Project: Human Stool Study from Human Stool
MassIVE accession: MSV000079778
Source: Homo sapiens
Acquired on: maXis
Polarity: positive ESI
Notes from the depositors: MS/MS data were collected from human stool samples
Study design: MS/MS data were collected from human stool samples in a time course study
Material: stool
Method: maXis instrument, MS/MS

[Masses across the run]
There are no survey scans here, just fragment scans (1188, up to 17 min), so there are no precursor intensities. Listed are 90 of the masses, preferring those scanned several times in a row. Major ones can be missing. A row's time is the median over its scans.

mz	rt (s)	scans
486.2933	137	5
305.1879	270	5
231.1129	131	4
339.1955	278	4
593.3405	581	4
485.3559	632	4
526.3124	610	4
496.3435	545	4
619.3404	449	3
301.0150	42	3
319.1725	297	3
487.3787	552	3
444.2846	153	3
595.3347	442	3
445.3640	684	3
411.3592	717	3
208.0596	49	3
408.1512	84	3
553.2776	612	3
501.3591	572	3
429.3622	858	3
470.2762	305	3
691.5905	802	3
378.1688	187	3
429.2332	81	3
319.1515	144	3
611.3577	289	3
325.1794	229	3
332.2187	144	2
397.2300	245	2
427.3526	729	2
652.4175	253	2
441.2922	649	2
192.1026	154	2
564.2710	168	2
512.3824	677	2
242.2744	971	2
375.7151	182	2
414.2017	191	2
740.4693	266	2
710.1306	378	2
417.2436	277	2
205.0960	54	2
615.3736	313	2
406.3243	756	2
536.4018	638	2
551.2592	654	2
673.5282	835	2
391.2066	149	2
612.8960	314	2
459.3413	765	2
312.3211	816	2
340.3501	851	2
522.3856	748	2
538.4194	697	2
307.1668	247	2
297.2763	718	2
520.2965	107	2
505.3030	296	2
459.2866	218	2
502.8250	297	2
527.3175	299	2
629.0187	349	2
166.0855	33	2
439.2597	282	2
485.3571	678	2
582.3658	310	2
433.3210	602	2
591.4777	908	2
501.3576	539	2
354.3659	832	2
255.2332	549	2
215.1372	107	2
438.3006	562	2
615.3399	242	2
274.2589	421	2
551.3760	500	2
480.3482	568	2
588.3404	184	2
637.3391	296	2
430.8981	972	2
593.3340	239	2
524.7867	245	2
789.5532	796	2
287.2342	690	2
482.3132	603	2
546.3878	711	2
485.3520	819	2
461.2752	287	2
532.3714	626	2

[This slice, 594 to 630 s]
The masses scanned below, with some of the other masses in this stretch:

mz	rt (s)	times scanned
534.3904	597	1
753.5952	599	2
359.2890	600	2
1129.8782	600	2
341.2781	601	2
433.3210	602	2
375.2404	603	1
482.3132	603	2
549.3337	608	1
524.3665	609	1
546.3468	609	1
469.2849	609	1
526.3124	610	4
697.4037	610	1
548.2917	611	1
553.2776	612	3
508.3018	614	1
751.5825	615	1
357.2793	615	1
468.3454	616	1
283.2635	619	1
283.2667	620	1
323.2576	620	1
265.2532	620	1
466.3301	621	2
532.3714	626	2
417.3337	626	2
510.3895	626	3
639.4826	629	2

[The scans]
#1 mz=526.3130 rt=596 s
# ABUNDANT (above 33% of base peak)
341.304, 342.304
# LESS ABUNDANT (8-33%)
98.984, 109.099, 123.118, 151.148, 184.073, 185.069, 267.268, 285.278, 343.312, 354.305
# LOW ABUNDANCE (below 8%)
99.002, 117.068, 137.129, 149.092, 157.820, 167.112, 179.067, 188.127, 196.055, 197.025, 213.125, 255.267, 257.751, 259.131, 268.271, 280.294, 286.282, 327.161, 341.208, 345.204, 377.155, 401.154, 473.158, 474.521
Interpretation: Probably LPS 18:0, C24H48NO9P, as [M+H]+. (p = 0.76).
Peak formulas, by exact mass:
- 341.304 C21H41O3+
- 341.208 C15H34O6P+
- 285.278 C18H37O2+
- 267.268 C18H35O+
- 255.267 C17H35O+
- 213.125 C8H22O4P+
- 188.127 C9H18NO3+
- 151.148 C11H19+
- 123.118 C9H15+
- 117.068 C9H9+
- 98.984 H4O4P+

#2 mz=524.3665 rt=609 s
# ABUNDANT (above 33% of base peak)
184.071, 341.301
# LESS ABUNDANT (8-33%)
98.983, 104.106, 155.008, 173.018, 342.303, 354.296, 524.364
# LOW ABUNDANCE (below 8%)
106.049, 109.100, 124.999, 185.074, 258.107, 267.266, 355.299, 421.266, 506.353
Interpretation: The ion is C26H55NO7P+. (p = 0.94). Class: Glycerophospholipids. A better scan would help confirm this.
Peak formulas, by exact mass:
- 524.364 C26H55NO7P+ precursor
- 124.999 C2H6O4P+
- 104.106 C5H14NO+
- 98.983 H4O4P+

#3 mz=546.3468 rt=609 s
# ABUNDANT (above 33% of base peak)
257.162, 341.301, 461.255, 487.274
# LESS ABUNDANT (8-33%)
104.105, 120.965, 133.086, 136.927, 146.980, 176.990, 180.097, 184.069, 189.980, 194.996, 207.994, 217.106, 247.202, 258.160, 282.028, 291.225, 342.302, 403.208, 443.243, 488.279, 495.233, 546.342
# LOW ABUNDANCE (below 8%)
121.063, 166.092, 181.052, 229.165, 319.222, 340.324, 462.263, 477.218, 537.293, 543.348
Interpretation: Tentatively the lipid LPC 18:0 (C26H54NO7P, [M+Na]+). A better scan would help confirm this. (p = 0.54).
Peak formulas, by exact mass:
- 487.274 C23H45NaO7P+ loss of C3H9N
- 462.263 C20H42NNaO7P+ loss of C6H12
- 247.202 C15H28NaO+

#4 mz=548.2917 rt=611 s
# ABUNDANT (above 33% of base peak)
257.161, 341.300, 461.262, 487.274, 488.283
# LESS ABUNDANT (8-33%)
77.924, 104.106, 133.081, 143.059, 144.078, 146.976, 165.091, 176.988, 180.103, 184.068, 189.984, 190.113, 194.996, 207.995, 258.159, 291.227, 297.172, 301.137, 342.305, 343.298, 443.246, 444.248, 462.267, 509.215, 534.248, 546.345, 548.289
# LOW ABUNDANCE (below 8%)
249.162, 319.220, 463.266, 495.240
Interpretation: This mass peaks at the same time as that of scan 1, and together they fit one molecule, C24H48NO9P, as [M+H]+ there and [M+Na]+ here. Tentatively the lipid LPS 18:0 (C24H48NO9P, [M+Na]+). This ion alone may not settle the call. (p = 0.52).
Peak formulas, by exact mass:
- 548.289 C24H48NNaO9P+ precursor
- 343.298 C22H40NaO+
- 180.103 C10H14NO2+
- 165.091 C10H13O2+
- 104.106 C5H14NO+

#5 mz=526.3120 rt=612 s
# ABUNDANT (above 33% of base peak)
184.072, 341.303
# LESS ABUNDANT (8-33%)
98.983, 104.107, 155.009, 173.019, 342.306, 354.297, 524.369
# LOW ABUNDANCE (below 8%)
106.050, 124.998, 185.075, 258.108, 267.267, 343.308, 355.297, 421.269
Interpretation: Tentatively the lipid LPS 18:0 (C24H48NO9P, [M+H]+). (p = 0.58).
Peak formulas, by exact mass:
- 354.297 C21H40NO3+
- 341.303 C21H41O3+
- 267.267 C18H35O+
- 184.072 C5H15NO4P+
- 173.019 C3H10O6P+
- 155.009 C3H8O5P+
- 104.107 C5H14NO+
- 98.983 H4O4P+

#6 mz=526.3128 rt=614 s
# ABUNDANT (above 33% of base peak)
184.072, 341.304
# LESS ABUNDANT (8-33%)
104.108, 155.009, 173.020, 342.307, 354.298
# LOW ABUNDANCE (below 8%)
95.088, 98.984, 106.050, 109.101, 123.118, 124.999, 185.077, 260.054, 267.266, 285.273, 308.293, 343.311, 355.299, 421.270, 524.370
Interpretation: Tentatively the lipid LPS 18:0 (C24H48NO9P, [M+H]+). (p = 0.57).
Peak formulas, by exact mass:
- 421.270 C21H42O6P+
- 354.298 C21H40NO3+
- 341.304 C21H41O3+
- 267.266 C18H35O+
- 184.072 C5H15NO4P+
- 173.020 C3H10O6P+
- 155.009 C3H8O5P+
- 124.999 C2H6O4P+
- 104.108 C5H14NO+
- 98.984 H4O4P+

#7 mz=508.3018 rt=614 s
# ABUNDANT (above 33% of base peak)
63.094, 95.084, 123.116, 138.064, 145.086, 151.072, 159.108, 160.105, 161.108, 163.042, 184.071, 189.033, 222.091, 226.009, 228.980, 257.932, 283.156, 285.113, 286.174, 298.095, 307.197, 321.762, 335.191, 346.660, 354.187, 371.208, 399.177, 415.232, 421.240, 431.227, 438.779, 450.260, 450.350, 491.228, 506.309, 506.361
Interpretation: The ion is C24H47NO8P+. This ion alone may not settle the call.

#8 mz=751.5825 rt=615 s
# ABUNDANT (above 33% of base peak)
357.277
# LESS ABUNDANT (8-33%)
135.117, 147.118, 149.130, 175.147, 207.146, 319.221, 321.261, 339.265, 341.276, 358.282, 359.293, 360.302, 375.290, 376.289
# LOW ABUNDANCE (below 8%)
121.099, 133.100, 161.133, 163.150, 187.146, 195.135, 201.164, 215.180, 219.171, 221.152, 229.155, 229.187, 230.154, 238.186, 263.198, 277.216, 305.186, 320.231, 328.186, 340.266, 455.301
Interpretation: Ion formula probably C48H79O6+. A better scan would help confirm this. (p = 0.77).
Peak formulas, by exact mass:
- 375.290 C24H39O3+
- 359.293 C24H39O2+
- 357.277 C24H37O2+
- 339.265 C24H35O+
- 277.216 C18H29O2+
- 263.198 C17H27O2+
- 221.152 C14H21O2+
- 215.180 C16H23+
- 201.164 C15H21+
- 187.146 C14H19+
- 175.147 C13H19+
- 163.150 C12H19+
- 161.133 C12H17+
- 147.118 C11H15+
- 135.117 C10H15+
- 133.100 C10H13+
- 121.099 C9H13+

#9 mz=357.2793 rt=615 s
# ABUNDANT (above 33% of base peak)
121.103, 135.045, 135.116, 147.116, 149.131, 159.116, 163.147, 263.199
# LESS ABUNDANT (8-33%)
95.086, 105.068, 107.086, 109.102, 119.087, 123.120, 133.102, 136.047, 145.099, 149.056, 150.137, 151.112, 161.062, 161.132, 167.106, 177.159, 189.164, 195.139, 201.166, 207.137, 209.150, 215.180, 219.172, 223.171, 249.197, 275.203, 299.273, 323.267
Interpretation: The ion is C24H37O2+. (p = 1.00). Class: Steroids and steroid derivatives.
Peak formulas, by exact mass:
- 299.273 C22H35+ loss of C2H2O2
- 275.203 C18H27O2+ loss of C6H10
- 263.199 C17H27O2+ loss of C7H10
- 223.171 C14H23O2+
- 219.172 C15H23O+
- 215.180 C16H23+
- 207.137 C13H19O2+
- 201.166 C15H21+
- 195.139 C12H19O2+
- 189.164 C14H21+
- 167.106 C10H15O2+
- 163.147 C12H19+
- 161.132 C12H17+
- 159.116 C12H15+
- 151.112 C10H15O+
- 149.131 C11H17+
- 147.116 C11H15+
- 135.116 C10H15+
- 135.045 C8H7O2+
- 133.102 C10H13+
- 121.103 C9H13+
- 109.102 C8H13+
- 107.086 C8H11+
- 105.068 C8H9+
- 95.086 C7H11+
Possible structures (probability):
- Deoxycholic acid, CC(CCC(=O)O)C1CCC2C3CCC4CC(O)CCC4(C)C3CC(O)C12C as [M+H-2H2O]+: 0.20
- CC(CCC(=O)O)C1CCC2C3CCC4CC(O)CCC4(C)C3C(O)CC12C as [M+H-2H2O]+: 0.07
- CC(CCC(=O)O)C1CCC2C3CCC4CCC=C(O)C4(C)C3CCC12C as [M+H-H2O]+: 0.04
- CC(CCC(=O)O)C1CCC2C3C(O)CC4CC=CCC4(C)C3CCC12C as [M+H-H2O]+: 0.03
- something else: 0.66

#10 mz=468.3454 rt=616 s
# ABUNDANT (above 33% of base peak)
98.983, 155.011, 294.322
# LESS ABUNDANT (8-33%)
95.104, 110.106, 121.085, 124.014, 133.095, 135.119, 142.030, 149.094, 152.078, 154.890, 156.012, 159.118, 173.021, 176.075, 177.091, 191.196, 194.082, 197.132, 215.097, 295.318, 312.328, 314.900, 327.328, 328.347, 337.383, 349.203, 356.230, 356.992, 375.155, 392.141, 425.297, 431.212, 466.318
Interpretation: Ion formula probably C23H51NO6P+. A better scan would help confirm this.

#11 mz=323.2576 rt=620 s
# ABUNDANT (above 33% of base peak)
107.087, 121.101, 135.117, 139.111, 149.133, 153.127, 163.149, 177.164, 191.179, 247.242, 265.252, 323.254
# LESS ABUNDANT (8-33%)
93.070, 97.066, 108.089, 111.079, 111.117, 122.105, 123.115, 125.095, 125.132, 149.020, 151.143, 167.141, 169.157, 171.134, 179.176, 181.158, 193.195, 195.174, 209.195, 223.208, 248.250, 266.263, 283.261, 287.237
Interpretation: Ion formula probably C18H36NaO3+. (p = 0.75).
Peak formulas, by exact mass:
- 323.254 C18H36NaO3+ precursor
- 283.261 C18H35O2+ loss of HNaO
- 223.208 C15H27O+
- 181.158 C12H21O+
- 177.164 C13H21+
- 169.157 C11H21O+
- 163.149 C12H19+
- 153.127 C10H17O+
- 149.133 C11H17+
- 135.117 C10H15+
- 125.132 C9H17+
- 121.101 C9H13+
- 111.117 C8H15+
- 107.087 C8H11+
- 97.066 C6H9O+
- 93.070 C7H9+
Possible structures for C18H36O3 [M+Na]+ (probability):
- 18-hydroxyoctadecanoic acid, O=C(O)CCCCCCCCCCCCCCCCCO: 0.24
- 10(S)-Hydroxyoctadecanoic acid, CCCCCCCCC(O)CCCCCCCCC(=O)O: 0.11
- 9-hydroxy-octadecanoate, CCCCCCCCCC(O)CCCCCCCC(=O)O: 0.04
- 11-Hydroxystearic acid, CCCCCCCC(O)CCCCCCCCCC(=O)O: 0.04
- something else: 0.57

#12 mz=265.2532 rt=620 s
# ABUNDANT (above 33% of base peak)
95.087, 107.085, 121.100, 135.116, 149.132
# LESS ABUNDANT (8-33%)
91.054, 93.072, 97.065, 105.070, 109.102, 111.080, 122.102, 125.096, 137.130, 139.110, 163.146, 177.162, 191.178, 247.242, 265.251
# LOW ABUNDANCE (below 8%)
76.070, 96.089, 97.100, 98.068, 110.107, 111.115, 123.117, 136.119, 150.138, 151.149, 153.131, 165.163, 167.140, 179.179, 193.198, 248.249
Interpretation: Ion formula probably C18H33O+. A better scan would help confirm this. (p = 0.88).
Peak formulas, by exact mass:
- 265.251 C18H33O+ precursor
- 247.242 C18H31+ loss of H2O
- 191.178 C14H23+ loss of C4H10O
- 179.179 C13H23+ loss of C5H10O
- 177.162 C13H21+ loss of C5H12O
- 165.163 C12H21+
- 163.146 C12H19+
- 151.149 C11H19+
- 149.132 C11H17+
- 139.110 C9H15O+
- 135.116 C10H15+
- 125.096 C8H13O+
- 123.117 C9H15+
- 121.100 C9H13+
- 111.115 C8H15+
- 111.080 C7H11O+
- 109.102 C8H13+
- 107.085 C8H11+
- 105.070 C8H9+
- 97.100 C7H13+
- 97.065 C6H9O+
- 95.087 C7H11+
- 91.054 C7H7+

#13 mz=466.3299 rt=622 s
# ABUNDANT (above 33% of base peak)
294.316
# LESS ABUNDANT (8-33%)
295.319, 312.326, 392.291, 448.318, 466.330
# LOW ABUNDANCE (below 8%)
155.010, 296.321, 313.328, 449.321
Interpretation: Ion C23H49NO6P+, likely [M+H]+ of C23H48NO6P; structure open. (p = 0.98). Class: Glycerophospholipids.
Peak formulas, by exact mass:
- 466.330 C23H49NO6P+ precursor
- 448.318 C23H47NO5P+ loss of H2O
- 392.291 C20H43NO4P+ loss of C3H6O2
- 312.326 C20H42NO+
- 294.316 C20H40N+
- 155.010 C3H8O5P+
Possible structures for C23H48NO6P [M+H]+ (probability):
- CCCCCCCCC=CCCCCCCCCNCCOP(=O)(O)OCC(O)CO (in silico): 0.09
- something else: 0.91

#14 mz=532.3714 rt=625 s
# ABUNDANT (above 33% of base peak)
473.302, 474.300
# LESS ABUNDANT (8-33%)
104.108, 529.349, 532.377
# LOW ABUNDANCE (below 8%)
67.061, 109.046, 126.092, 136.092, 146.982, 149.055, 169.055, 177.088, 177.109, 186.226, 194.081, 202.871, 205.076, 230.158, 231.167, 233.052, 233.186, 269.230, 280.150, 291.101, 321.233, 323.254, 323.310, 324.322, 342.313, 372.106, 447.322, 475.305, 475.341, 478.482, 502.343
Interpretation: Tentatively the lipid LPC O-18:0 (C26H56NO6P, [M+Na]+). (p = 0.57).
Peak formulas, by exact mass:
- 532.377 C26H56NNaO6P+ precursor
- 474.300 C22H46NNaO6P+ loss of C4H10
- 473.302 C23H47NaO6P+ loss of C3H9N
- 342.313 C24H40N+
- 324.322 C21H42NO+
- 323.254 C18H36NaO3+
- 146.982 C2H5NaO4P+
- 126.092 C7H12NO+
- 104.108 C5H14NO+

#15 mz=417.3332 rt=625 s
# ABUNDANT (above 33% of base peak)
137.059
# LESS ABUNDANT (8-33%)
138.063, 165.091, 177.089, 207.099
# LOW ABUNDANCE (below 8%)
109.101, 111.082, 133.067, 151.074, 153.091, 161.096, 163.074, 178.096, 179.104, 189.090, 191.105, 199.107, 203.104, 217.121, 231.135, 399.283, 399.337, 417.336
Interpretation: Ion formula probably C27H45O3+. A better scan would help confirm this. (p = 0.79).
Peak formulas, by exact mass:
- 417.336 C27H45O3+ precursor
- 217.121 C14H17O2+
- 207.099 C12H15O3+
- 191.105 C12H15O2+
- 177.089 C11H13O2+
- 165.091 C10H13O2+
- 163.074 C10H11O2+
- 151.074 C9H11O2+
- 137.059 C8H9O2+

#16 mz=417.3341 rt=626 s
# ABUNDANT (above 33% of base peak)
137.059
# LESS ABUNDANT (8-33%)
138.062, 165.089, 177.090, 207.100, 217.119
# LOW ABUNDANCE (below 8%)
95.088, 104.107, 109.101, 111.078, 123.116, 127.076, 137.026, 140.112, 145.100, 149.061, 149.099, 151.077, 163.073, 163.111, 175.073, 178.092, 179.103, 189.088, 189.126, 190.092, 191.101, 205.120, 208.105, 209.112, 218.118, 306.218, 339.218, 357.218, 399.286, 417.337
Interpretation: Ion formula probably C27H45O3+. (p = 0.88).
Peak formulas, by exact mass:
- 417.337 C27H45O3+ precursor
- 207.100 C12H15O3+
- 177.090 C11H13O2+
- 165.089 C10H13O2+
- 163.111 C11H15O+
- 151.077 C9H11O2+
- 137.059 C8H9O2+
- 123.116 C9H15+
- 109.101 C8H13+

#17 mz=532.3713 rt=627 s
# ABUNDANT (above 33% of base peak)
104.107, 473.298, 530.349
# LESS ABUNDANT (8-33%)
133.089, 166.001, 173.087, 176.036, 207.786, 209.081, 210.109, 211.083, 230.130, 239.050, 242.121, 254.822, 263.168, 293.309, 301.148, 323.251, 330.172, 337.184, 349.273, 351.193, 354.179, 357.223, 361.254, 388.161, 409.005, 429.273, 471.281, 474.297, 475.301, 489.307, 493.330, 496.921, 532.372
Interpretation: Ion formula probably C26H56NNaO6P+. A better scan would help confirm this.

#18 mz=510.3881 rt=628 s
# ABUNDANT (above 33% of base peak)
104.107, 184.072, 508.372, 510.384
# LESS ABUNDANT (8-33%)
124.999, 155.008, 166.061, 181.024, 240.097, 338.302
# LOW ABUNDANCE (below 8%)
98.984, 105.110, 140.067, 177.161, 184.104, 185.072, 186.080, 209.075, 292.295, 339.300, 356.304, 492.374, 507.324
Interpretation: Appears at about the same time as scan 14, and the two masses fit one molecule, C26H56NO6P, as [M+Na]+ there and [M+H]+ here. So this ion is probably C26H57NO6P+.
Peak formulas, by exact mass:
- 240.097 C8H19NO5P+
- 184.072 C5H15NO4P+
- 124.999 C2H6O4P+
- 104.107 C5H14NO+
- 98.984 H4O4P+

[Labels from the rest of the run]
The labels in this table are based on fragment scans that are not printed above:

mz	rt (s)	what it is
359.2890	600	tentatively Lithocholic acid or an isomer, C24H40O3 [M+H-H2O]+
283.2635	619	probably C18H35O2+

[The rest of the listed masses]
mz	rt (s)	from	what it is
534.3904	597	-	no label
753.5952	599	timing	probably [2M+H]+ of the molecule that gives 359.2890 (tentatively Lithocholic acid or an isomer)
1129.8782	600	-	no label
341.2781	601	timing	probably [M+H-2H2O]+ of the molecule that gives 359.2890 (tentatively Lithocholic acid or an isomer)
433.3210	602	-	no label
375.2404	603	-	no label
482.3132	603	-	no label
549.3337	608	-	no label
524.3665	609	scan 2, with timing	probably [M+H]+ of the molecule that gives 546.3468 (tentatively LPC 18:0)
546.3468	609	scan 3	tentatively LPC 18:0, C26H54NO7P [M+Na]+
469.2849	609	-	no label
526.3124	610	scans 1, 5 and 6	likely LPS 18:0, C24H48NO9P [M+H]+
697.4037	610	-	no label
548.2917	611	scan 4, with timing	probably [M+Na]+ of the molecule that gives 526.3124 (likely LPS 18:0)
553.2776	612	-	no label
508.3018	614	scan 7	probably C24H47NO8P+
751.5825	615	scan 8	tentatively C48H79O6+
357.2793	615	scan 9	C24H37O2+
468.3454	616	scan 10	tentatively C23H51NO6P+
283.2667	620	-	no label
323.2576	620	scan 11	tentatively C18H36NaO3+
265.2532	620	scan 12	tentatively C18H33O+
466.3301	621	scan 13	probably C23H48NO6P [M+H]+
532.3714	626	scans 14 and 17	tentatively LPC O-18:0, C26H56NO6P [M+Na]+
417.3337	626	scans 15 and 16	tentatively C27H45O3+
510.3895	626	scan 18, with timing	probably [M+H]+ of the molecule that gives 532.3714 (tentatively LPC O-18:0)
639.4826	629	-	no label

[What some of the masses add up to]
- At 600 s, 3 masses probably come from one molecule, tentatively Lithocholic acid or an isomer (C24H40O3): 359.2890 [M+H-H2O]+, 341.2781 [M+H-2H2O]+ and 753.5952 [2M+H]+.
- At 609 s, 2 masses probably come from one molecule, tentatively LPC 18:0 (C26H54NO7P): 546.3468 [M+Na]+ and 524.3665 [M+H]+.
- At 610 s, 2 masses probably come from one molecule, likely LPS 18:0 (C24H48NO9P): 526.3124 [M+H]+ and 548.2917 [M+Na]+.
- At 626 s, 2 masses probably come from one molecule, tentatively LPC O-18:0 (C26H56NO6P): 532.3714 [M+Na]+ and 510.3895 [M+H]+.